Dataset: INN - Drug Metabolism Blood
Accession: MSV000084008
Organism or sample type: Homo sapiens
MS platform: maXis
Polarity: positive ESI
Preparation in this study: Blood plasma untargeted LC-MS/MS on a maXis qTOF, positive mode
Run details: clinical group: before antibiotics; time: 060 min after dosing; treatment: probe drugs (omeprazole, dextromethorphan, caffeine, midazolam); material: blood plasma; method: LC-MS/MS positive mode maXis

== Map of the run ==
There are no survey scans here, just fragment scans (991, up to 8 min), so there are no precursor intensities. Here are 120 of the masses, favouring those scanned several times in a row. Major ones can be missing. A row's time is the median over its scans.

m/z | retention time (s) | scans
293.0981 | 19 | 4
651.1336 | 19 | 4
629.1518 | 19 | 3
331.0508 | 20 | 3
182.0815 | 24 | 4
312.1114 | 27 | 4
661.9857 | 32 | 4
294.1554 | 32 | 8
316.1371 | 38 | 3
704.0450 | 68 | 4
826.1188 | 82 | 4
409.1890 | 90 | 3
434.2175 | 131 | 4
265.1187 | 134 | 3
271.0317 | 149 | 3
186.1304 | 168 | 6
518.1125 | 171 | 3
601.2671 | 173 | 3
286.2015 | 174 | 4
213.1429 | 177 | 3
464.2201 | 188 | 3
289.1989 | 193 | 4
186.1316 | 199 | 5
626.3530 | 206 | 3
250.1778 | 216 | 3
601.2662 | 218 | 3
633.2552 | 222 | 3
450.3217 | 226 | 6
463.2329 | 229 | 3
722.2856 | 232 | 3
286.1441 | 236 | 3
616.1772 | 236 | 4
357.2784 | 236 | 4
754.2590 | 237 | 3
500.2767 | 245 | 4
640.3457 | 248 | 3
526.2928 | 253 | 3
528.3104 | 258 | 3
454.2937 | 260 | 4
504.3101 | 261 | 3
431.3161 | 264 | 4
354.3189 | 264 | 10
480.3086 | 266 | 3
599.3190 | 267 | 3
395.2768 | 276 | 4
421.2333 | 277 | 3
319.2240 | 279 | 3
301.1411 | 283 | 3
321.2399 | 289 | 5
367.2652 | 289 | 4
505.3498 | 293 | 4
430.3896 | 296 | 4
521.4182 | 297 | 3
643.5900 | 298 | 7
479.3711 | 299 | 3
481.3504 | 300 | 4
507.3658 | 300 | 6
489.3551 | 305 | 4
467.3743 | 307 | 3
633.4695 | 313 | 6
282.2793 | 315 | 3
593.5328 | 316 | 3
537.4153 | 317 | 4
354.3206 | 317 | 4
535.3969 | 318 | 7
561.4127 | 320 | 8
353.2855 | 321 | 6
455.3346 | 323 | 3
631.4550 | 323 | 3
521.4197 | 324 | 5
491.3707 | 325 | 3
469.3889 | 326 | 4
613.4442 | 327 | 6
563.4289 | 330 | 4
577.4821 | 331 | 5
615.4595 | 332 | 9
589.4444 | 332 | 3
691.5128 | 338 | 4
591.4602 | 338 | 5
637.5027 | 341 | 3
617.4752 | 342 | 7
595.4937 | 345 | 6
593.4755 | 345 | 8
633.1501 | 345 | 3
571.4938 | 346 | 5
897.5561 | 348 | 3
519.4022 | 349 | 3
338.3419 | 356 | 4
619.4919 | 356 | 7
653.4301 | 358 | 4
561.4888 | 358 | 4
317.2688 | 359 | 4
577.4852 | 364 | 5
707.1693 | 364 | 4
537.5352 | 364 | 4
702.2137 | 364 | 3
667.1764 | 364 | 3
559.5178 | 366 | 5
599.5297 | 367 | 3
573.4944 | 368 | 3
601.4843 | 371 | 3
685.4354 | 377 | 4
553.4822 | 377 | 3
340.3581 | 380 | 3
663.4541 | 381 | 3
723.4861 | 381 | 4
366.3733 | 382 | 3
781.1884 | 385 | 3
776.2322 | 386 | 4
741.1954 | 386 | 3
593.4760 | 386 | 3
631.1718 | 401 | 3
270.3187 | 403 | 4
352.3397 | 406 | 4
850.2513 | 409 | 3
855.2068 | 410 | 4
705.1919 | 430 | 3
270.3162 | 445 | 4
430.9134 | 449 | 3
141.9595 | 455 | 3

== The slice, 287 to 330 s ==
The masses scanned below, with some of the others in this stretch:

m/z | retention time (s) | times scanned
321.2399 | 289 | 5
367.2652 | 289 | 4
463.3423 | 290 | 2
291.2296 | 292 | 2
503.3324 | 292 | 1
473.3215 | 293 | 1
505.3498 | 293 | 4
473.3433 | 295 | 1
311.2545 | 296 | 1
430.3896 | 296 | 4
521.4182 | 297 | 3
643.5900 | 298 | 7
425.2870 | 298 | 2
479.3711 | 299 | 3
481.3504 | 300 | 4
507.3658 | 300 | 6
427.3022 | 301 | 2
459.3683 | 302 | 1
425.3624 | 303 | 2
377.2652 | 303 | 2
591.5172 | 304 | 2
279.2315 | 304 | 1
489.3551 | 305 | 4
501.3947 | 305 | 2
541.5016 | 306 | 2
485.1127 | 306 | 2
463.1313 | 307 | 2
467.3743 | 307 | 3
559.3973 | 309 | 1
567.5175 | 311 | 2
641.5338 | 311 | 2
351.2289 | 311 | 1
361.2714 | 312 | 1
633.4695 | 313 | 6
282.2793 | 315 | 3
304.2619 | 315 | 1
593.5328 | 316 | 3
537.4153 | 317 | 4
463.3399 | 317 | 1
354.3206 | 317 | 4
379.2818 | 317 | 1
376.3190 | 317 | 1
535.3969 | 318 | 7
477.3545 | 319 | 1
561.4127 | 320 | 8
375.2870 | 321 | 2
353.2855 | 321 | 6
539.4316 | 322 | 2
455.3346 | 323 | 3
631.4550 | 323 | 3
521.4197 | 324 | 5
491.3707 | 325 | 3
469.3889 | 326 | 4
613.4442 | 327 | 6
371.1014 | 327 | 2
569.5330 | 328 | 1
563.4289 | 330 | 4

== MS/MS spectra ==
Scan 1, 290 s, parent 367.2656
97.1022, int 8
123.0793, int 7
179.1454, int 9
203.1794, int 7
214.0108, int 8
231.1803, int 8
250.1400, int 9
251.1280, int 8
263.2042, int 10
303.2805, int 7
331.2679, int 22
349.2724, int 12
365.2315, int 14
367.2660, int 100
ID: By mass alone: 97.1022 C7H13+.

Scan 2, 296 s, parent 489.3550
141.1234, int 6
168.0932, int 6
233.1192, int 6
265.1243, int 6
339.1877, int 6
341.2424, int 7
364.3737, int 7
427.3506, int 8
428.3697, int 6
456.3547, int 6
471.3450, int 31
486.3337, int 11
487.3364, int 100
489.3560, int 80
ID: Tentative composition C30H49O5+. A better scan would help confirm this.

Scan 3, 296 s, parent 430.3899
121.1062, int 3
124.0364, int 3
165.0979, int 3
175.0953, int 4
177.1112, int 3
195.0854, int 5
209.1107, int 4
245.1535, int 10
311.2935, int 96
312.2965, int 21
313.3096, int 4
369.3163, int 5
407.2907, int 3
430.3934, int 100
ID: Tentative composition C25H52NO4+. Confidence 0.53.
Peak assignments:
  175.0953 C8H15O4+
  311.2935 C20H39O2+ (loss of C5H13NO2)
  313.3096 C20H41O2+ (loss of C5H11NO2)
  430.3934 precursor

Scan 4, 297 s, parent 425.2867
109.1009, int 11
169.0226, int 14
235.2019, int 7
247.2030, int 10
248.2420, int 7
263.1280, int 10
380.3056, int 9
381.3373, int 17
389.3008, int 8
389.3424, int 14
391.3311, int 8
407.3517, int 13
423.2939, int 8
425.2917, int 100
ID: By mass alone: 169.0226 C6H5N2O4+.

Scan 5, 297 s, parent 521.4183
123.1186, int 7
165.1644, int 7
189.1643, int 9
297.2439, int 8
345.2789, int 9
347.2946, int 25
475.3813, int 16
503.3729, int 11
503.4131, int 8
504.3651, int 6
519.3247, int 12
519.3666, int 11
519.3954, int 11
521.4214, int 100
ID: Tentative composition C32H57O5+. A better scan would help confirm this. Confidence 0.81.
Peak assignments:
  123.1186 C9H15+
  165.1644 C12H21+
  189.1643 C14H21+
  297.2439 C18H33O3+
  345.2789 C23H37O2+ (loss of C9H20O3)
  347.2946 C23H39O2+ (loss of C9H18O3)
  475.3813 C30H51O4+ (loss of C2H6O)
  503.4131 C32H55O4+ (loss of H2O)
  521.4214 precursor
Ranked candidates for C32H56O5 [M+H]+:
  CCCCCCCCOC(=O)CCC(C)C1CCC2C3C(O)CC4CC(O)CCC4(C)C3CC(O)C12C 11%
  other 89%

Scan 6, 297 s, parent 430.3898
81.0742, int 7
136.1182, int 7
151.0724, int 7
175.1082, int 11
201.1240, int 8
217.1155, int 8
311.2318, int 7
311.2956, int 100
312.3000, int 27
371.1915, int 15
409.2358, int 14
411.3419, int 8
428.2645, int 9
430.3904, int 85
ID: Composition C25H52NO4+; not identified further. A better scan would help confirm this. Confidence 0.93.
Peak assignments:
  311.2956 C20H39O2+ (loss of C5H13NO2)
  430.3904 precursor

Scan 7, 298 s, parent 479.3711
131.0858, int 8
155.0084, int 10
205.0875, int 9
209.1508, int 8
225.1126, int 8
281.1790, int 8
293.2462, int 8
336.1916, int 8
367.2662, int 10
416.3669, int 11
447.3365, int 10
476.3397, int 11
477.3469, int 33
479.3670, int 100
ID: Unassigned.

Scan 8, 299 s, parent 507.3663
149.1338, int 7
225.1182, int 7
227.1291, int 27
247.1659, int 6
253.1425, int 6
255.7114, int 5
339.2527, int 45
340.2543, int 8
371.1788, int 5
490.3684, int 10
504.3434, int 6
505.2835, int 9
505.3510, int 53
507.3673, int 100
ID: Tentative composition C28H52NaO6+. A better scan would help confirm this. Confidence 0.71.
Peak assignments:
  149.1338 C11H17+
  227.1291 C12H19O4+
  247.1659 C14H24NaO2+
  507.3673 precursor

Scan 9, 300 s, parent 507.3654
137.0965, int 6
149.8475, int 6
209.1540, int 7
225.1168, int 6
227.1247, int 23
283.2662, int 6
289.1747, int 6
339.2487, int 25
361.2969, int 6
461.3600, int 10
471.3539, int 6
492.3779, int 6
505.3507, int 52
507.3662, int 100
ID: Tentative composition C28H52NaO6+. A better scan would help confirm this. Confidence 0.69.
Peak assignments:
  137.0965 C9H13O+
  209.1540 C13H21O2+
  227.1247 C10H20NaO4+
  283.2662 C18H35O2+
  289.1747 C16H26NaO3+
  339.2487 C18H36NaO4+ (loss of C10H16O2)
  361.2969 C20H41O5+ (loss of C8H11NaO)
  461.3600 C27H50NaO4+ (loss of CH2O2)
  507.3662 precursor

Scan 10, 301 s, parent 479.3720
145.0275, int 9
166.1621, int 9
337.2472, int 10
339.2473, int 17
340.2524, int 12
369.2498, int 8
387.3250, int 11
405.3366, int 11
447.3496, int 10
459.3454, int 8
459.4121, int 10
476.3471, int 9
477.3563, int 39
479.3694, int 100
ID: No confident match or formula.

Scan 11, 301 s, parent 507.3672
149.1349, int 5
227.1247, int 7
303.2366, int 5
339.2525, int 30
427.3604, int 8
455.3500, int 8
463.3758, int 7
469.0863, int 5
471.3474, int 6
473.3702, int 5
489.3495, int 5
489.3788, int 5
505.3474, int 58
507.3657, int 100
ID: Tentative composition C30H51O6+.

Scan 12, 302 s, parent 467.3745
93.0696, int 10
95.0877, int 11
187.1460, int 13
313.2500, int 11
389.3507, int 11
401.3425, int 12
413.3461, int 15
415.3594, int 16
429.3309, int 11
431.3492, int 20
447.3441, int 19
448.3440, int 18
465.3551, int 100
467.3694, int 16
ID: Tentative composition C28H51O5+. A better scan would help confirm this.

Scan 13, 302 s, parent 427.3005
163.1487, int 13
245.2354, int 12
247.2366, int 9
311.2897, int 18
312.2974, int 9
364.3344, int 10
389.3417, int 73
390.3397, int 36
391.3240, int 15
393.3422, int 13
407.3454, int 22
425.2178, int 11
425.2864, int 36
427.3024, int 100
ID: Neutral losses: HCl to 391.3240, C6H12O6 to 247.2366.

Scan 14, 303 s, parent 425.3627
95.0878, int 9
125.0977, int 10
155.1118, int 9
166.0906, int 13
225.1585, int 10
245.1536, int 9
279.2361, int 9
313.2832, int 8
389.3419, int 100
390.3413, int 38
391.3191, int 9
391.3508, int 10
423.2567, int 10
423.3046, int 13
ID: Tentative composition C26H49O4+. Confidence 0.55.
Peak assignments:
  125.0977 C8H13O+
  389.3419 C26H45O2+ (loss of 2 H2O)
  391.3191 C25H43O3+

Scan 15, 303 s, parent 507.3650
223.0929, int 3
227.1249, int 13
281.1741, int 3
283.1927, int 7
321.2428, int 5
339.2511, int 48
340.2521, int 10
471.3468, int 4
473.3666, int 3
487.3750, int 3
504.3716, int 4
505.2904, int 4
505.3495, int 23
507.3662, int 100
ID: Tentative composition C28H52NaO6+. A better scan would help confirm this. Confidence 0.69.
Peak assignments:
  223.0929 C10H16NaO4+
  227.1249 C10H20NaO4+
  283.1927 C16H27O4+
  507.3662 precursor

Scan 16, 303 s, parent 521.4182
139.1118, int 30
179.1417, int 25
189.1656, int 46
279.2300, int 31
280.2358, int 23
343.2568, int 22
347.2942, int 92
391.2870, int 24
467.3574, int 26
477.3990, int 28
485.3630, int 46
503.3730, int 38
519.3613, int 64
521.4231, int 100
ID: Tentative composition C32H57O5+. A better scan would help confirm this.

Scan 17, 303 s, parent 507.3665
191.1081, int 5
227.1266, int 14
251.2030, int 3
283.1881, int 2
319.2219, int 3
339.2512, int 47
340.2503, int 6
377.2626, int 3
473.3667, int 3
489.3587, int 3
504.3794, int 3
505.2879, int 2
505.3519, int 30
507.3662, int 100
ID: Tentative composition C28H52NaO6+. A better scan would help confirm this. Confidence 0.68.
Peak assignments:
  191.1081 C12H15O2+
  251.2030 C16H27O2+
  319.2219 C18H32NaO3+ (loss of C10H20O3)
  377.2626 C21H38NaO4+ (loss of C7H14O2)
  489.3587 C28H50NaO5+ (loss of H2O)
  507.3662 precursor

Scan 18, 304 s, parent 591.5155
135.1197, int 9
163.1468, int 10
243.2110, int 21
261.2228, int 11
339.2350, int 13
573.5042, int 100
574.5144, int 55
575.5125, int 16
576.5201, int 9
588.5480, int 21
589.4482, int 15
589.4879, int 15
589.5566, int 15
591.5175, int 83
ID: Tentative composition C41H67O2+. Confidence 0.55.
Peak assignments:
  163.1468 C12H19+
  243.2110 C18H27+
  261.2228 C18H29O+
  339.2350 C23H31O2+
  573.5042 C41H65O+ (loss of H2O)
  591.5175 precursor

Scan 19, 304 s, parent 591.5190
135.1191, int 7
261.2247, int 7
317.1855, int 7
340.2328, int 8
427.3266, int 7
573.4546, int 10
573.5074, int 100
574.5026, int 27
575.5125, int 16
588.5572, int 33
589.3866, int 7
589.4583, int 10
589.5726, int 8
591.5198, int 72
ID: Neutral losses: H2O to 573.5074.

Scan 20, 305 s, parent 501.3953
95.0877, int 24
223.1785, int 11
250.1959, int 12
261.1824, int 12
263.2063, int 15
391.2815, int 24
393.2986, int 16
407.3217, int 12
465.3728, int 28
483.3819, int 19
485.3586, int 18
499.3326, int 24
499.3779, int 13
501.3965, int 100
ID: Tentative composition C32H53O4+.

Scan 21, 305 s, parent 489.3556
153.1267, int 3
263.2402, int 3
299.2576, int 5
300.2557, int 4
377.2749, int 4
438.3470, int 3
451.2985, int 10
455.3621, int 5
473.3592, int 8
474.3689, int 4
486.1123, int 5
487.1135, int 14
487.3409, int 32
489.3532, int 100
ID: Composition C30H49O5+; not identified further. A better scan would help confirm this.

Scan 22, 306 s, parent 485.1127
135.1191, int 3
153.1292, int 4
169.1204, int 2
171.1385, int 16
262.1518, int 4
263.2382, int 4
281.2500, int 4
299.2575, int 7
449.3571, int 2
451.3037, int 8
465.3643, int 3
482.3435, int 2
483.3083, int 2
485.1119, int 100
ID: Composition C23H21F3N2NaO3S+; not identified further. Another ion of the same compound would help confirm this.

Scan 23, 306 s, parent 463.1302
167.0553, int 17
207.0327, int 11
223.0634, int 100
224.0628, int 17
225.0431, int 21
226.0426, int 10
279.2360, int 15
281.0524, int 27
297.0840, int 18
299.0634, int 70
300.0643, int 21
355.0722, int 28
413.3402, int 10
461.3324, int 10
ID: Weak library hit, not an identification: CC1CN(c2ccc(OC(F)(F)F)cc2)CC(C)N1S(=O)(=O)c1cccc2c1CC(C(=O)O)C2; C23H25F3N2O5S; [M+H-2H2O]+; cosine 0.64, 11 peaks.

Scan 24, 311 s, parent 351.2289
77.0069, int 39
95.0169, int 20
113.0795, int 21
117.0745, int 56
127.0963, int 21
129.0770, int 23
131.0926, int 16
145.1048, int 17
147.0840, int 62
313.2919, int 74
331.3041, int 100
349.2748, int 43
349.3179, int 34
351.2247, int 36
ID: Tentative composition C22H32NaO2+. Another ion of the same compound would help confirm this. Much of the strong signal is not assigned to this ion.

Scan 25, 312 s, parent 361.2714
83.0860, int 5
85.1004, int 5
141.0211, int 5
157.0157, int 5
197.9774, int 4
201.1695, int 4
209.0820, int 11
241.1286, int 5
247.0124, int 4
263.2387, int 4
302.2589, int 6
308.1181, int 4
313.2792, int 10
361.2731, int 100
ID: By mass alone: 85.1004 C6H13+, 83.0860 C6H11+.

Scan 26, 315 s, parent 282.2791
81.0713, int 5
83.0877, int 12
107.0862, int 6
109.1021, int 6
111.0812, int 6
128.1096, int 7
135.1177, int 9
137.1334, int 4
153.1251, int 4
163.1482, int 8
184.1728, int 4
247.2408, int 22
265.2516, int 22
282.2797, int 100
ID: Composition C18H36NO+; not identified further. Confidence 0.97.
Peak assignments:
  81.0713 C6H9+
  107.0862 C8H11+
  109.1021 C8H13+ (loss of C10H23NO)
  111.0812 C7H11O+ (loss of C11H25N)
  135.1177 C10H15+
  137.1334 C10H17+ (loss of C8H19NO)
  247.2408 C18H31+ (loss of H2O + NH3)
  265.2516 C18H33O+ (loss of NH3)
  282.2797 precursor

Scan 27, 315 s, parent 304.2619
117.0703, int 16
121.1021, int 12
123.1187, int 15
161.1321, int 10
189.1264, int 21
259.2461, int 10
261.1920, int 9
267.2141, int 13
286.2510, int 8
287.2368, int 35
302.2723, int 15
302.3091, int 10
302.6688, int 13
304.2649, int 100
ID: Tentatively the lipid FA 18:1 amide (C18H35NO, [M+Na]+). Another ion of the same compound would help confirm this. Confidence 0.54.
Peak assignments:
  121.1021 C9H13+
  123.1187 C9H15+ (loss of C9H20NNaO)
  161.1321 C12H17+
  189.1264 C11H18NaO+ (loss of C7H17N)
  286.2510 C18H33NNa+ (loss of H2O)
  287.2368 C18H32NaO+ (loss of NH3)

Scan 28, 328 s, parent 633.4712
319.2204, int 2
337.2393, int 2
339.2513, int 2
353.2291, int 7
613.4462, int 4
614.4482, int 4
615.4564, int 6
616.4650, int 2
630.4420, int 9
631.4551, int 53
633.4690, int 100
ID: C36H66NaO7+; most likely C36H66O7 as [M+Na]+. No structure assigned.

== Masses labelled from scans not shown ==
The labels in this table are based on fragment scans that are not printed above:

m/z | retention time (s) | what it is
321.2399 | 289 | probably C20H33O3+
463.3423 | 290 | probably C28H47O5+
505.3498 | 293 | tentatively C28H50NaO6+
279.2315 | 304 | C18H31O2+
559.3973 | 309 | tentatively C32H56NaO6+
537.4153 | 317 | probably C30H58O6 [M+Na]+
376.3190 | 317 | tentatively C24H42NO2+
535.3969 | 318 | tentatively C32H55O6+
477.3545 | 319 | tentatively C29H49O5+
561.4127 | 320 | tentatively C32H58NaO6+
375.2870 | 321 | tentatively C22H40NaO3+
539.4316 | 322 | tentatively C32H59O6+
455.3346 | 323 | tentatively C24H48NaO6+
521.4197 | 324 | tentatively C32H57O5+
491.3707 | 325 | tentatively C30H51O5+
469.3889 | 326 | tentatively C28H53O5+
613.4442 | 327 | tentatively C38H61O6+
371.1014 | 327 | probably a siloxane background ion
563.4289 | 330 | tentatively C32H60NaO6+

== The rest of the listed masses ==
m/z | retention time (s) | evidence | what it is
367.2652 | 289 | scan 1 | not assigned
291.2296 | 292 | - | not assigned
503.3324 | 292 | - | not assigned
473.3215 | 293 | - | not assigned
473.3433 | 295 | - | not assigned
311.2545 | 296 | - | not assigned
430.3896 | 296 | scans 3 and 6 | tentatively C25H52NO4+
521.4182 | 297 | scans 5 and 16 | tentatively C32H57O5+
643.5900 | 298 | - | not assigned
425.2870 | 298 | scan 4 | not assigned
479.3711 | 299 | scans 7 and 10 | not assigned
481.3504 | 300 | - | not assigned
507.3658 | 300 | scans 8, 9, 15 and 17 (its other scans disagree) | tentatively C28H52NaO6+
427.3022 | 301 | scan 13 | not assigned
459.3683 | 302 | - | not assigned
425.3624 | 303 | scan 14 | tentatively C26H49O4+
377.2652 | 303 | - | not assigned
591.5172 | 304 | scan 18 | tentatively C41H67O2+
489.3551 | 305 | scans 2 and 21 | tentatively C30H49O5+
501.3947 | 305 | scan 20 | tentatively C32H53O4+
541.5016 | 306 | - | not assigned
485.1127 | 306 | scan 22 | probably C23H21F3N2NaO3S+
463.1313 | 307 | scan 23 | not assigned
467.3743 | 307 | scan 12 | tentatively C28H51O5+
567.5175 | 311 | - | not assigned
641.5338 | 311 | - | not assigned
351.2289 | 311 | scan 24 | tentatively C22H32NaO2+ (the spectrum may be mixed)
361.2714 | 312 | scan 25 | not assigned
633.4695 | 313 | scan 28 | probably C36H66O7 [M+Na]+
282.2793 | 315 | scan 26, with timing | probably [M+H]+ of the molecule that gives 304.2619 (tentatively FA 18:1 amide), usually a lab contaminant
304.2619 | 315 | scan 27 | tentatively FA 18:1 amide, C18H35NO [M+Na]+, usually a lab contaminant
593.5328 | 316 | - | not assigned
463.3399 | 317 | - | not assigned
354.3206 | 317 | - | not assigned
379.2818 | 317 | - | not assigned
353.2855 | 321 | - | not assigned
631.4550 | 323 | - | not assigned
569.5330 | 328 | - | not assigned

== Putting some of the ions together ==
- At 315 s, 2 masses probably come from one molecule, tentatively FA 18:1 amide (C18H35NO), usually a lab contaminant: 304.2619 [M+Na]+ and 282.2793 [M+H]+.